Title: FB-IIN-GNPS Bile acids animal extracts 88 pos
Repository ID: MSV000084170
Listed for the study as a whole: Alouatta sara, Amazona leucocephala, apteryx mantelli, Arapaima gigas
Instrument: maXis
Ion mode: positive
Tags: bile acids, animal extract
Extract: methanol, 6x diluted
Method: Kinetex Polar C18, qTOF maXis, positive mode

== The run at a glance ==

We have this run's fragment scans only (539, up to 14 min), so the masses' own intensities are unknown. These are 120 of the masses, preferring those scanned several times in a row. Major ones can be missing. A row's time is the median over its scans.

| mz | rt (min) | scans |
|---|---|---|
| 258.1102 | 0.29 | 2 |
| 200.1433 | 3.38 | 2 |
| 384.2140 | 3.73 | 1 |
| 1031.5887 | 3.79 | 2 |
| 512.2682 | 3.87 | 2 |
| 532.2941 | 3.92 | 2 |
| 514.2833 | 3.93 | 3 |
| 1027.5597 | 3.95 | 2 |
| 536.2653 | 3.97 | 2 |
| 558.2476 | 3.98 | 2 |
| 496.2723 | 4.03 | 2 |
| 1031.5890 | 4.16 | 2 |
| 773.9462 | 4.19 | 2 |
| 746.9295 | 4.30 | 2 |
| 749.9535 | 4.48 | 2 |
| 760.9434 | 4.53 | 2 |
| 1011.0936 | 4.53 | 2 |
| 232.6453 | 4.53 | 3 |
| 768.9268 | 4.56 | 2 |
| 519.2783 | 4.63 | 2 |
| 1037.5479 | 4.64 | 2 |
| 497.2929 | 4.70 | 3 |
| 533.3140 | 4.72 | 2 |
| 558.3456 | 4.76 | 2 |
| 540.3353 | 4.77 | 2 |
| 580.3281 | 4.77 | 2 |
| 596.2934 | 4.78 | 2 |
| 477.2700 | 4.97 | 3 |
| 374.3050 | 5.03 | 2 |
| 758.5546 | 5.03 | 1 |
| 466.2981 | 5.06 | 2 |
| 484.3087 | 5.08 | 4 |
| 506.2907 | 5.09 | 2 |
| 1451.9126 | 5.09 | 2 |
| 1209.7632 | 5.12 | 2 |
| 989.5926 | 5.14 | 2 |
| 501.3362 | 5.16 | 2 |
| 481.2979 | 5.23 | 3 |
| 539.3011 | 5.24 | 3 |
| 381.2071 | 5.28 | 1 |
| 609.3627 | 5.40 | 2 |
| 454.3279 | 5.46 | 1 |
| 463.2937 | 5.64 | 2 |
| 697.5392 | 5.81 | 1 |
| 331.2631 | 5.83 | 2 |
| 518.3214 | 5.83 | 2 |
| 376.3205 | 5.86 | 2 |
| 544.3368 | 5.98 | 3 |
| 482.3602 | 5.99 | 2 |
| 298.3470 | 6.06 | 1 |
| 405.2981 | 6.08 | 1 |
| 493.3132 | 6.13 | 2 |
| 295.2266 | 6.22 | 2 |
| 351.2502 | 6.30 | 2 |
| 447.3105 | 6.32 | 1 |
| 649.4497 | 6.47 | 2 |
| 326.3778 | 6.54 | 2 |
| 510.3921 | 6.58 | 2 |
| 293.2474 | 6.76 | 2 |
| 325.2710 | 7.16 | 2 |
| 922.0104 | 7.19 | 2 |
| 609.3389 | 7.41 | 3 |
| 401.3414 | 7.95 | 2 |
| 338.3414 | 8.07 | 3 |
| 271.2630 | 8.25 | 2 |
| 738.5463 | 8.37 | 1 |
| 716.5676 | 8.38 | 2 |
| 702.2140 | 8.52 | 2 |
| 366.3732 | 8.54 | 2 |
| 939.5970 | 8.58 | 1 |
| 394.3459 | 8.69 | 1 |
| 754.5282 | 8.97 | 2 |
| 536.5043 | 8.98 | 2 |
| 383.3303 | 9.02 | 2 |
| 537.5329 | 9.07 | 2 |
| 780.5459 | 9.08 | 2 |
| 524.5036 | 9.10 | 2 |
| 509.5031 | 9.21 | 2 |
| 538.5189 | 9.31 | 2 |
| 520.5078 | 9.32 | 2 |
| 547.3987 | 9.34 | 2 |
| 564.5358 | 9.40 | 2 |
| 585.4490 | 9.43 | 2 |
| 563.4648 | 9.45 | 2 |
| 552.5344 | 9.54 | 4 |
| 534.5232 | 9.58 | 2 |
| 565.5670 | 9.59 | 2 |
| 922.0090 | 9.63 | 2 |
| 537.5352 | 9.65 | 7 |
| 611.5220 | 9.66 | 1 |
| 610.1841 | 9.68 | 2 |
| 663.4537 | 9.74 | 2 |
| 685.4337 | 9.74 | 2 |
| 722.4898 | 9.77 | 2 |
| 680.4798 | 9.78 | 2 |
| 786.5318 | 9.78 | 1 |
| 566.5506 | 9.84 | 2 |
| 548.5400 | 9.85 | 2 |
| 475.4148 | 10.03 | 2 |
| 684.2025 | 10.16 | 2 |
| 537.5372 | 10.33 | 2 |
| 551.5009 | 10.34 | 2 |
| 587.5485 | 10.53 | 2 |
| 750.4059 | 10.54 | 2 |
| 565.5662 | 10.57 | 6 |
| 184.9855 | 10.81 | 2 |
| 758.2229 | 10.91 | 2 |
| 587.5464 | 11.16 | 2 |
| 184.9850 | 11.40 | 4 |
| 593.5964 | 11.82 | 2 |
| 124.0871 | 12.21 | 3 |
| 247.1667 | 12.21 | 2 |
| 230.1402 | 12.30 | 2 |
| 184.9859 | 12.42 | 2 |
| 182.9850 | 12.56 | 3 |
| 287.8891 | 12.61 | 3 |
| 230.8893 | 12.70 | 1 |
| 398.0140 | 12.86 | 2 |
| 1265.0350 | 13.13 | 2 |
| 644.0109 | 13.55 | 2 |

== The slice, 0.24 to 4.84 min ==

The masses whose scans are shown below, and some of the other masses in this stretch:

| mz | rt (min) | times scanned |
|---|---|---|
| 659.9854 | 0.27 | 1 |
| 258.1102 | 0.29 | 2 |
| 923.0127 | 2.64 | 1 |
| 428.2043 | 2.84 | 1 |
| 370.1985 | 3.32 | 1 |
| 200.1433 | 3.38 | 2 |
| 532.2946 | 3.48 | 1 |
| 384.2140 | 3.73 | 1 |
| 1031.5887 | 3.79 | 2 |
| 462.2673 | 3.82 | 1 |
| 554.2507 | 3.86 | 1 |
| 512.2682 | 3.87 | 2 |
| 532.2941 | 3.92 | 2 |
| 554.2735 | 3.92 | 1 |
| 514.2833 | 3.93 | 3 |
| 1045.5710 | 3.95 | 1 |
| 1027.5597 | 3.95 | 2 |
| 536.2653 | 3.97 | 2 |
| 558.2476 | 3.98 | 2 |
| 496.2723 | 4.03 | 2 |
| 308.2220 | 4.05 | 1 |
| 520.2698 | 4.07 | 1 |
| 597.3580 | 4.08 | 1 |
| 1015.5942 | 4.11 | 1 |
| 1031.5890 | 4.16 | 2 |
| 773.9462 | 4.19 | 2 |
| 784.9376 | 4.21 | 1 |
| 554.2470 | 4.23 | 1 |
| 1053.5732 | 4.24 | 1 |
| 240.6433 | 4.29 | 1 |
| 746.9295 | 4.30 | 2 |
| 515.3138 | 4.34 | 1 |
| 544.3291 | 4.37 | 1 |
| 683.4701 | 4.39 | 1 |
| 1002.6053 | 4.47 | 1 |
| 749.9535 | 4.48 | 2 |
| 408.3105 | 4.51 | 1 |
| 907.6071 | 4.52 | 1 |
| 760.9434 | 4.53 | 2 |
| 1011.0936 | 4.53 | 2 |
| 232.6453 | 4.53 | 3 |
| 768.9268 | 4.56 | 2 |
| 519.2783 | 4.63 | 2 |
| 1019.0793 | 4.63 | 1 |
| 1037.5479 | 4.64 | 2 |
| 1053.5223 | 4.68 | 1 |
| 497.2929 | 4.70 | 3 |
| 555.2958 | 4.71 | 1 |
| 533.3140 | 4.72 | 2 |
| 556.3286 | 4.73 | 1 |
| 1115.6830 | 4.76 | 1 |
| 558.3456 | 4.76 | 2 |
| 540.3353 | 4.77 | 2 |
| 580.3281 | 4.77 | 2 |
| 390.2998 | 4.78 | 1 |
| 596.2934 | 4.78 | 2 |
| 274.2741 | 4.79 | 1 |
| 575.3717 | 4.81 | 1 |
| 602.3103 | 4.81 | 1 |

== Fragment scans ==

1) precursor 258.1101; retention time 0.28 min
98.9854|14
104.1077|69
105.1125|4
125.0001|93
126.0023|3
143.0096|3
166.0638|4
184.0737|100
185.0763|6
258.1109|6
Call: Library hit: Glycero-3-phosphocholine; C8H20NO6P; [M+H]+; C[N+](C)(C)CCOP(=O)([O-])OCC(O)CO.
Peak formulas, by exact mass:
- 258.1109 = C8H21NO6P+ precursor
- 184.0737 = C5H15NO4P+ phosphocholine head group
- 125.0001 = C2H6O4P+
- 104.1077 = C5H14NO+ choline

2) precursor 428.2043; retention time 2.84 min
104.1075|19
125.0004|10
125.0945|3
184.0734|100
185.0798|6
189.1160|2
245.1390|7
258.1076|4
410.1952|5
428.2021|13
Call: Likely the lipid LPC 9:1;O2 (C17H34NO9P, [M+H]+). Estimated probability 0.76.
Peak formulas, by exact mass:
- 428.2021 = C17H35NO9P+ precursor
- 410.1952 = C17H33NO8P+ (loss of H2O)
- 245.1390 = C12H21O5+
- 184.0734 = C5H15NO4P+
- 125.0004 = C2H6O4P+
- 104.1075 = C5H14NO+

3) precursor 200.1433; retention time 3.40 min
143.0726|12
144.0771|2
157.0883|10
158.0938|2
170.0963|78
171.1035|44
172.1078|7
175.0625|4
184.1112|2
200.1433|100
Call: Likely formula C14H17N ([M+H]+, ion C14H18N+). Estimated probability 0.98.
Peak formulas, by exact mass:
- 200.1433 = C14H18N+ precursor
- 171.1035 = C12H13N+•
- 170.0963 = C12H12N+ (loss of C2H6)
- 157.0883 = C11H11N+•
- 143.0726 = C10H9N+•

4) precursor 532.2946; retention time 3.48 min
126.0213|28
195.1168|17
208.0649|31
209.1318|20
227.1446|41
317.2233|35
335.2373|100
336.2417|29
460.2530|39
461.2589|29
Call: Likely formula C26H45NO8S ([M+H]+, ion C26H46NO8S+). Estimated probability 0.96.
Peak formulas, by exact mass:
- 461.2589 = C26H39NO4S+•
- 460.2530 = C26H38NO4S+
- 335.2373 = C24H31O+
- 209.1318 = C16H17+
- 195.1168 = C15H15+
- 126.0213 = C2H8NO3S+
Ranked candidates for C26H45NO8S [M+H]+:
- CC(CCC(=O)NCCS(=O)(=O)O)C1CCC2(O)C3C(O)CC4CC(O)CC(O)C4(C)C3CCC12C: 0.04
- CC(CCC(=O)NCCS(=O)(=O)O)C1CCC2C3C(O)C(O)C4CC(O)CCC4(C)C3CC(O)C12C (in silico): 0.03
- CC(CCC(=O)NCCS(=O)(=O)O)C1CCC2C3C(O)CC4CC(O)CC(O)C4(C)C3CC(O)C12C (in silico): 0.03
- other: 0.90

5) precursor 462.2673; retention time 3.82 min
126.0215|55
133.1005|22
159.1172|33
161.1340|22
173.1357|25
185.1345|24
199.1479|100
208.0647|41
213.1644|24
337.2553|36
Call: Level 3: related to the [M+H-2H2O]+ ion of Taurodeoxycholic acid, CC(CCC(=O)NCCS(=O)(=O)O)C1CCC2C3CCC4CC(O)CCC4(C)C3CC(O)C12C, with -H2 (-2.0157 Da). That gives C26H40NO4S+. The scaffold is a hypothesis.
Peak formulas, by exact mass:
- 337.2553 = C21H37OS+
- 213.1644 = C16H21+
- 208.0647 = C7H14NO4S+
- 199.1479 = C15H19+
- 173.1357 = C10H21S+
- 159.1172 = C12H15+
- 133.1005 = C10H13+
- 126.0215 = C2H8NO3S+

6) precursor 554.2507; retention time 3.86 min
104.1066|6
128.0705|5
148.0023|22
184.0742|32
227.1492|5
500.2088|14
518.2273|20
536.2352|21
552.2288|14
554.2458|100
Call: Low-mass fragments fit 128.0705 C6H10NO2+, 104.1066 C5H14NO+. No formula scored well. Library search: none.

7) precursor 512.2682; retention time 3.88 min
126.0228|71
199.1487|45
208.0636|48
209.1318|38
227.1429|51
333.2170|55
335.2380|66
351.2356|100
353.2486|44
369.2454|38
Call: The ion is C26H42NO7S+. Estimated probability 0.97.
Peak formulas, by exact mass:
- 369.2454 = C21H37O3S+
- 353.2486 = C24H33O2+
- 351.2356 = C21H35O2S+
- 335.2380 = C24H31O+
- 227.1429 = C16H19O+
- 209.1318 = C16H17+
- 208.0636 = C7H14NO4S+
- 199.1487 = C15H19+
- 126.0228 = C2H8NO3S+

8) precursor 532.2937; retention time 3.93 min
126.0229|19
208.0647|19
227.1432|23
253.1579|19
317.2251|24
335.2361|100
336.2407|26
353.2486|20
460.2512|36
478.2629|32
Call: Likely formula C26H45NO8S ([M+H]+, ion C26H46NO8S+). Estimated probability 0.97. Likely class: Steroids and steroid derivatives.
Peak formulas, by exact mass:
- 478.2629 = C26H40NO5S+ (loss of 3 H2O)
- 460.2512 = C26H38NO4S+
- 353.2486 = C24H33O2+
- 335.2361 = C24H31O+
- 253.1579 = C18H21O+
- 227.1432 = C16H19O+
- 208.0647 = C7H14NO4S+
- 126.0229 = C2H8NO3S+
Ranked candidates for C26H45NO8S [M+H]+:
- CC(CCC(=O)NCCS(=O)(=O)O)C1CCC2(O)C3C(O)CC4CC(O)CC(O)C4(C)C3CCC12C: 0.04
- CC(CCC(=O)NCCS(=O)(=O)O)C1CCC2C3C(O)C(O)C4CC(O)CCC4(C)C3CC(O)C12C (in silico): 0.03
- CC(CCC(=O)NCCS(=O)(=O)O)C1CCC2C3C(O)CC4CC(O)CC(O)C4(C)C3CC(O)C12C (in silico): 0.03
- other: 0.90

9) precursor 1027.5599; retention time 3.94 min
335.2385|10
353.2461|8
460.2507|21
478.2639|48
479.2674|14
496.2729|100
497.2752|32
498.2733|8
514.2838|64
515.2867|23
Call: The ion is C52H87N2O14S2+. Estimated probability 0.99. Likely class: Steroids and steroid derivatives.
Peak formulas, by exact mass:
- 514.2838 = C26H44NO7S+
- 498.2733 = C22H44NO9S+
- 496.2729 = C26H42NO6S+
- 460.2507 = C26H38NO4S+
- 353.2461 = C16H37N2O4S+

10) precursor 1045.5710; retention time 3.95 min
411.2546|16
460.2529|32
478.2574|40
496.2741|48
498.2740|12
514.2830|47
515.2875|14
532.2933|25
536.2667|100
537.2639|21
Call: Tentative composition C52H89N2O15S2+. This ion alone may not settle the call. Estimated probability 0.69.
Peak formulas, by exact mass:
- 514.2830 = C26H44NO7S+
- 498.2740 = C22H44NO9S+
- 411.2546 = C26H35O4+

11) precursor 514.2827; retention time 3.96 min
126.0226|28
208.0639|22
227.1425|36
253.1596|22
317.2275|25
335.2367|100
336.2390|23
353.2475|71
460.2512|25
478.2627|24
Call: Comes out with scan 8, and together they fit one molecule, C26H45NO8S, as [M+H]+ there and [M+H-H2O]+ here. So this ion is probably C26H44NO7S+.
Peak formulas, by exact mass:
- 478.2627 = C26H40NO5S+ (loss of 2 H2O)
- 460.2512 = C26H38NO4S+ (loss of 3 H2O)
- 353.2475 = C24H33O2+
- 335.2367 = C24H31O+
- 317.2275 = C24H29+
- 253.1596 = C18H21O+
- 227.1425 = C16H19O+
- 208.0639 = C7H14NO4S+
- 126.0226 = C2H8NO3S+

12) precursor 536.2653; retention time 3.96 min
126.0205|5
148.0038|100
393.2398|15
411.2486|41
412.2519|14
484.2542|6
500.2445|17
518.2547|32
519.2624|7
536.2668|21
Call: [M+Na]+ of C26H43NO7S; a weak lead is CC(CCC(=O)NCCS(=O)(=O)O)C1CCC2C3C(O)CC4CC(O)CCC4(C)C3CC(=O)C12C or something close to it. Estimated probability 0.61.
Peak formulas, by exact mass:
- 536.2668 = C26H43NNaO7S+ precursor
- 518.2547 = C26H41NNaO6S+ (loss of H2O)

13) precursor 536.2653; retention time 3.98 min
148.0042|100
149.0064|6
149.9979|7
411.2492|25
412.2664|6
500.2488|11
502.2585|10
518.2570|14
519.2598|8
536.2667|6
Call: The ion is C26H43NNaO7S+. Estimated probability 0.99.
Peak formulas, by exact mass:
- 536.2667 = C26H43NNaO7S+ precursor
- 412.2664 = C20H39NNaO6+
- 411.2492 = C24H36NaO4+
- 149.9979 = C5H5NNaOS+
- 148.0042 = C2H7NNaO3S+

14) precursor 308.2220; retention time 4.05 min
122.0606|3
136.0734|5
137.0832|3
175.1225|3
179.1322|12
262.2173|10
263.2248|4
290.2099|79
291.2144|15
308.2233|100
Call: Tentative composition C18H30NO3+. The call may need more than this one scan.

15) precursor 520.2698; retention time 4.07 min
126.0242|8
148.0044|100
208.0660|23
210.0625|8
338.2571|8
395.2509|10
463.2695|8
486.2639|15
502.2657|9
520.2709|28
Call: Likely formula C26H43NO6S ([M+Na]+, ion C26H43NNaO6S+). Estimated probability 0.79.
Peak formulas, by exact mass:
- 148.0044 = C2H7NNaO3S+

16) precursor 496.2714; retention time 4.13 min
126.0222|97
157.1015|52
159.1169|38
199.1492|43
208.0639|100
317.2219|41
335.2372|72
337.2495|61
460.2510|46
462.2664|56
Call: The ion is C26H42NO6S+. Estimated probability 1.00.
Peak formulas, by exact mass:
- 460.2510 = C26H38NO4S+ (loss of 2 H2O)
- 335.2372 = C24H31O+
- 208.0639 = C7H14NO4S+
- 159.1169 = C12H15+
- 157.1015 = C12H13+
- 126.0222 = C2H8NO3S+

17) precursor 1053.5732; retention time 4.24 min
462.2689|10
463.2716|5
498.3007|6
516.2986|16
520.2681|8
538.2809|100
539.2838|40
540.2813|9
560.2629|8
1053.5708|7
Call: The ion is C52H90N2NaO14S2+. Much of the strong signal is not assigned to this ion.

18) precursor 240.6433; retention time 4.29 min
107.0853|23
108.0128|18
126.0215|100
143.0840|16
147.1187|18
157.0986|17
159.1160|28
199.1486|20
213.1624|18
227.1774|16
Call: No formula scored well. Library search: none.

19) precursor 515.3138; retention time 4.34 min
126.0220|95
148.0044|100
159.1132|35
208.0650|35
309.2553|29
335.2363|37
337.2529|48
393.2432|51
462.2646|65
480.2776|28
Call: The ion is C26H47N2O6S+. Estimated probability 0.96.
Peak formulas, by exact mass:
- 480.2776 = C26H42NO5S+ (loss of H2O + NH3)
- 393.2432 = C18H37N2O5S+
- 159.1132 = C7H15N2O2+
- 126.0220 = C2H8NO3S+

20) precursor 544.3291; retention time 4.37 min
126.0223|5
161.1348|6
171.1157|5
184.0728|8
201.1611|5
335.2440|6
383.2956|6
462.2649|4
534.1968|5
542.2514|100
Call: Tentative composition C28H50NO7S+. Much of the strong signal is not assigned to this ion.

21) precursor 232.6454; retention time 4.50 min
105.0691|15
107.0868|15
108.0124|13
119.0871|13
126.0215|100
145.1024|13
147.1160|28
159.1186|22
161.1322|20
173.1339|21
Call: No formula scored well. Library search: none.

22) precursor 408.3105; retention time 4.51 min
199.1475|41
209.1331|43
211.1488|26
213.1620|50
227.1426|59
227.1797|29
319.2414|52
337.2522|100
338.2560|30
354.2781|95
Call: Likely formula C24H41NO4 ([M+H]+, ion C24H42NO4+). Estimated probability 0.90. Likely class: Steroids and steroid derivatives.
Peak formulas, by exact mass:
- 354.2781 = C24H36NO+ (loss of 3 H2O)
- 337.2522 = C24H33O+
- 319.2414 = C24H31+
- 211.1488 = C16H19+
- 209.1331 = C16H17+
- 199.1475 = C15H19+
Ranked candidates for C24H41NO4 [M+H]+:
- CC(CCC(N)=O)C1CCC2C3C(O)CC4CC(O)CCC4(C)C3CC(O)C12C: 0.45
- CC(CCC(=O)O)C1CCC2C3C(O)CC4CC(N)CCC4(C)C3CC(O)C12C: 0.05
- other: 0.50

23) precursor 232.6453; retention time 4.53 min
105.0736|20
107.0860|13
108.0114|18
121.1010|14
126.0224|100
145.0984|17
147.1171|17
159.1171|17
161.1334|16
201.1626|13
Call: No formula scored well. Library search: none.

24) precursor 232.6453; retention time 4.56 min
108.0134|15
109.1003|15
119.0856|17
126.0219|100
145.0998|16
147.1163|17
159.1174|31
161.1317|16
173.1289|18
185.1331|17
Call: No formula scored well. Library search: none.

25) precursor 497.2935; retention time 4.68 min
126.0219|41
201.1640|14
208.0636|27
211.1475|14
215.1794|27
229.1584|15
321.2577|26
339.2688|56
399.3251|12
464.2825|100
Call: The ion is C27H45O6S+. A better scan would help confirm this.

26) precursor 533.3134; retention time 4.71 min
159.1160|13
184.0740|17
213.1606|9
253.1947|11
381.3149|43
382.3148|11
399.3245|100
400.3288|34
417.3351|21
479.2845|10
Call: The ion is C27H49O8S+. A better scan would help confirm this. Much of the strong signal is not assigned to this ion.

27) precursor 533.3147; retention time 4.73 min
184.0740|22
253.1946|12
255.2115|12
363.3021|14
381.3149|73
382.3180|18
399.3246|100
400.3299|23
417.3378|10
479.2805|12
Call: Tentative composition C27H49O8S+. A better scan would help confirm this. Much of the strong signal is not assigned to this ion.

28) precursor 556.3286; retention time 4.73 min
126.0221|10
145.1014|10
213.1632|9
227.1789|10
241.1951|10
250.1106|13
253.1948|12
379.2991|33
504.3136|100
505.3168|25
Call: The ion is C29H50NO7S+.

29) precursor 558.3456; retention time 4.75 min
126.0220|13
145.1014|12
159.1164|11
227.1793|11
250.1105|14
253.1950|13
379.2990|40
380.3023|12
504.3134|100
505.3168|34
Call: [M+H]+ of C29H51NO7S; a weak lead is CC(CCCC(C)C1CCC2C3C(O)CC4CC(O)CCC4(C)C3CC(O)C12C)C(=O)NCCS(=O)(=O)O or something close to it. Estimated probability 0.52.
Peak formulas, by exact mass:
- 504.3134 = C29H46NO4S+ (loss of 3 H2O)
- 379.2990 = C27H39O+
- 253.1950 = C19H25+
- 250.1105 = C10H20NO4S+
- 227.1793 = C17H23+
- 159.1164 = C12H15+
- 145.1014 = C11H13+
- 126.0220 = C2H8NO3S+
Ranked candidates for C29H51NO7S [M+H]+:
- CC(CCCC(C)C1CCC2C3C(O)CC4CC(O)CCC4(C)C3CC(O)C12C)C(=O)NCCS(=O)(=O)O: 0.27
- CC(CCCC(C)C1C(O)CC2C3C(O)CC4CC(O)CCC4(C)C3CCC21C)C(=O)NCCS(=O)(=O)O (in silico): 0.06
- CC(CCCC(C)C1CCC2C3C(O)CC4CC(O)CC(O)C4(C)C3CCC12C)C(=O)NCCS(=O)(=O)O: 0.05
- other: 0.62

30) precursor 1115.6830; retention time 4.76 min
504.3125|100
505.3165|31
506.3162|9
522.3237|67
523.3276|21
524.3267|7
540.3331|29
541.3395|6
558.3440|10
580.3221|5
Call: Appears at about the same time as scan 29, and the two masses fit one molecule, C29H51NO7S, as [M+H]+ there and [2M+H]+ here. So this ion is probably C58H103N2O14S2+.

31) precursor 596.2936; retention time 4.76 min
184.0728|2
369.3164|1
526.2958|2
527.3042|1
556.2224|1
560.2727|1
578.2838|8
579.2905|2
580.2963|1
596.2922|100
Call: Losses from the precursor: H2O to 578.2838, 2 H2O to 560.2727. No formula scored well. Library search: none.

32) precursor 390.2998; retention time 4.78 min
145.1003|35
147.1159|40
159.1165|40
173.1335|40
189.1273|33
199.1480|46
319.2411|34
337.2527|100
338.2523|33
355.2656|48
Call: The ion is C24H40NO3+. Estimated probability 0.99.
Peak formulas, by exact mass:
- 337.2527 = C24H33O+ (loss of 2 H2O + NH3)
- 319.2411 = C24H31+
- 199.1480 = C15H19+
- 189.1273 = C13H17O+
- 173.1335 = C13H17+
- 159.1165 = C12H15+
- 147.1159 = C11H15+
- 145.1003 = C11H13+

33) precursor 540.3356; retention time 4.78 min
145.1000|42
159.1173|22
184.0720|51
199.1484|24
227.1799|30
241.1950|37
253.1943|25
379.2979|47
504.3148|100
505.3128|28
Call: Elutes with scan 29, and together they fit one molecule, C29H51NO7S, as [M+H]+ there and [M+H-H2O]+ here. From this scan alone: Losses from the precursor: 2 H2O to 504.3148. Low-mass fragments fit 159.1173 C12H15+. No formula scored well. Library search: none.

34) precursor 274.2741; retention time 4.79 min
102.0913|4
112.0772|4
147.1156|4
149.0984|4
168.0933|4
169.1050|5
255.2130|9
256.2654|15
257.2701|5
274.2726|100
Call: Tentative composition C16H36NO2+.

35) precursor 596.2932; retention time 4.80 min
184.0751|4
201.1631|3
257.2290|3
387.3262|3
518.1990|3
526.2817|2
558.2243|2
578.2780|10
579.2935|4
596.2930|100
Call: No formula scored well. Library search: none.

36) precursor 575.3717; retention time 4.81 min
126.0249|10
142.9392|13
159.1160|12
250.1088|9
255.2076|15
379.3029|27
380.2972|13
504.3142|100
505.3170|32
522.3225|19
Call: Comes out with scan 29, and the two masses fit one molecule, C29H51NO7S, as [M+H]+ there and [M+NH4]+ here. The ion is then C29H55N2O7S+.
Peak formulas, by exact mass:
- 504.3142 = C29H46NO4S+
- 380.2972 = C23H42NOS+
- 379.3029 = C24H43OS+
- 255.2076 = C14H27N2O2+
- 159.1160 = C12H15+
Ranked candidates for C29H51NO7S [M+NH4]+:
- CC(CCCC(C)C1CCC2C3C(O)CC4CC(O)CCC4(C)C3CC(O)C12C)C(=O)NCCS(=O)(=O)O: 0.47
- other: 0.53

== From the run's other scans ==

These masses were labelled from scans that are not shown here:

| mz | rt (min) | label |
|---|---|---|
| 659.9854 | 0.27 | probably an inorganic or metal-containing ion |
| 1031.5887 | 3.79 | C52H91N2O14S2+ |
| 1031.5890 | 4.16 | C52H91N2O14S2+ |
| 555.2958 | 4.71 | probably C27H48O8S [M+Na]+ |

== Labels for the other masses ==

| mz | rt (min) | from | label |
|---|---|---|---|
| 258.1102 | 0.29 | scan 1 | putatively Glycero-3-phosphocholine, C8H20NO6P [M+H]+ |
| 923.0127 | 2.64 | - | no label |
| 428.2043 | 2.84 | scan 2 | likely LPC 9:1;O2, C17H34NO9P [M+H]+ |
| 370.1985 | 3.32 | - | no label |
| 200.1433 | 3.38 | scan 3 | probably C14H17N [M+H]+ |
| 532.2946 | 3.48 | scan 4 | probably C26H45NO8S [M+H]+ |
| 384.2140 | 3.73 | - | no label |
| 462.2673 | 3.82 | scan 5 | C26H40NO4S+ |
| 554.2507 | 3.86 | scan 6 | no label |
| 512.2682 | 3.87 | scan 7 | C26H42NO7S+ |
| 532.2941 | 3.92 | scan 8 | probably C26H45NO8S [M+H]+ |
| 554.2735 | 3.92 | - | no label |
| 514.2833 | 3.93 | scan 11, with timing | probably [M+H]+ of the molecule that gives 536.2653 (C26H43NO7S) |
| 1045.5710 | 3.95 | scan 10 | tentatively C52H89N2O15S2+ |
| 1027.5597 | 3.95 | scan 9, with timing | probably [2M+H]+ of the molecule that gives 536.2653 (C26H43NO7S) |
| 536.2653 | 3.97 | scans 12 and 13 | tentatively CC(CCC(=O)NCCS(=O)(=O)O)C1CCC2C3C(O)CC4CC(O)CCC4(C)C3CC(=O)C12C or an isomer, C26H43NO7S [M+Na]+ |
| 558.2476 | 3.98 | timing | probably [M+2Na-H]+ of the molecule that gives 536.2653 (C26H43NO7S) |
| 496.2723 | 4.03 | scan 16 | C26H42NO6S+ |
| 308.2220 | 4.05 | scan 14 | tentatively C18H30NO3+ |
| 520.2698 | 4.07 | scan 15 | probably C26H43NO6S [M+Na]+ |
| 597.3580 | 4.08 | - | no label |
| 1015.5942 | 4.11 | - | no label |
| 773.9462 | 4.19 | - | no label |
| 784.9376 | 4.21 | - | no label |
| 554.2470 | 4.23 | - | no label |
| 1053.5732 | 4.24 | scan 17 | probably C52H90N2NaO14S2+ (the spectrum may be mixed) |
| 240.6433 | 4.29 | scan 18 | no label |
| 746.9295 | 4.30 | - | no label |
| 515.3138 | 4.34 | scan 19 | C26H47N2O6S+ |
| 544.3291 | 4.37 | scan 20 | tentatively C28H50NO7S+ (the spectrum may be mixed) |
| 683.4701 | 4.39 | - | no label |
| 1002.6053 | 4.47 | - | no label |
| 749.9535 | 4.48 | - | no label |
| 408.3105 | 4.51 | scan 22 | probably C24H41NO4 [M+H]+ |
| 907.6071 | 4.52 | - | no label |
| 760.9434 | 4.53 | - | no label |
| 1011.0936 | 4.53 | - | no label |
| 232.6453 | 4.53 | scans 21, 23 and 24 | no label |
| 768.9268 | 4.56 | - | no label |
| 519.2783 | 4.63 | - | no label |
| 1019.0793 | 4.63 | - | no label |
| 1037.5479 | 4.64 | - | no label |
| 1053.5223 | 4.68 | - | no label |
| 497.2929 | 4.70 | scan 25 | probably C27H45O6S+ |
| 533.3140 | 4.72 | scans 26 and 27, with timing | probably [M+H]+ of the molecule that gives 555.2958 (C27H48O8S) |
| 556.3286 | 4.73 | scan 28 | probably C29H50NO7S+ |
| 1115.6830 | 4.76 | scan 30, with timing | probably [2M+H]+ of the molecule that gives 558.3456 (C29H51NO7S) |
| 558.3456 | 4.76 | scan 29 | tentatively CC(CCCC(C)C1CCC2C3C(O)CC4CC(O)CCC4(C)C3CC(O)C12C)C(=O)NCCS(=O)(=O)O or an isomer, C29H51NO7S [M+H]+ |
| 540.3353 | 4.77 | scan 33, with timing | probably [M+H-H2O]+ of the molecule that gives 558.3456 (C29H51NO7S) |
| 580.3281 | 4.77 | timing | probably [M+Na]+ of the molecule that gives 558.3456 (C29H51NO7S) |
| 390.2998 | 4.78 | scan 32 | C24H40NO3+ |
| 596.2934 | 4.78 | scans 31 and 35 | no label |
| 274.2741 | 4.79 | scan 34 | tentatively C16H36NO2+ |
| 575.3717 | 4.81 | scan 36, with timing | probably [M+NH4]+ of the molecule that gives 558.3456 (C29H51NO7S) |
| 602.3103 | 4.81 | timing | probably [M+2Na-H]+ of the molecule that gives 558.3456 (C29H51NO7S) |

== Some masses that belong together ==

- At 3.97 min, 4 masses probably come from one molecule, tentatively CC(CCC(=O)NCCS(=O)(=O)O)C1CCC2C3C(O)CC4CC(O)CCC4(C)C3CC(=O)C12C or an isomer (C26H43NO7S): 536.2653 [M+Na]+, 514.2833 [M+H]+, 558.2476 [M+2Na-H]+ and 1027.5597 [2M+H]+.
- At 4.71 min, 2 masses probably come from one molecule, C27H48O8S: 555.2958 [M+Na]+ and 533.3140 [M+H]+.
- At 4.76 min, 6 masses probably come from one molecule, tentatively CC(CCCC(C)C1CCC2C3C(O)CC4CC(O)CCC4(C)C3CC(O)C12C)C(=O)NCCS(=O)(=O)O or an isomer (C29H51NO7S): 558.3456 [M+H]+, 580.3281 [M+Na]+, 575.3717 [M+NH4]+, 540.3353 [M+H-H2O]+, 602.3103 [M+2Na-H]+ and 1115.6830 [2M+H]+.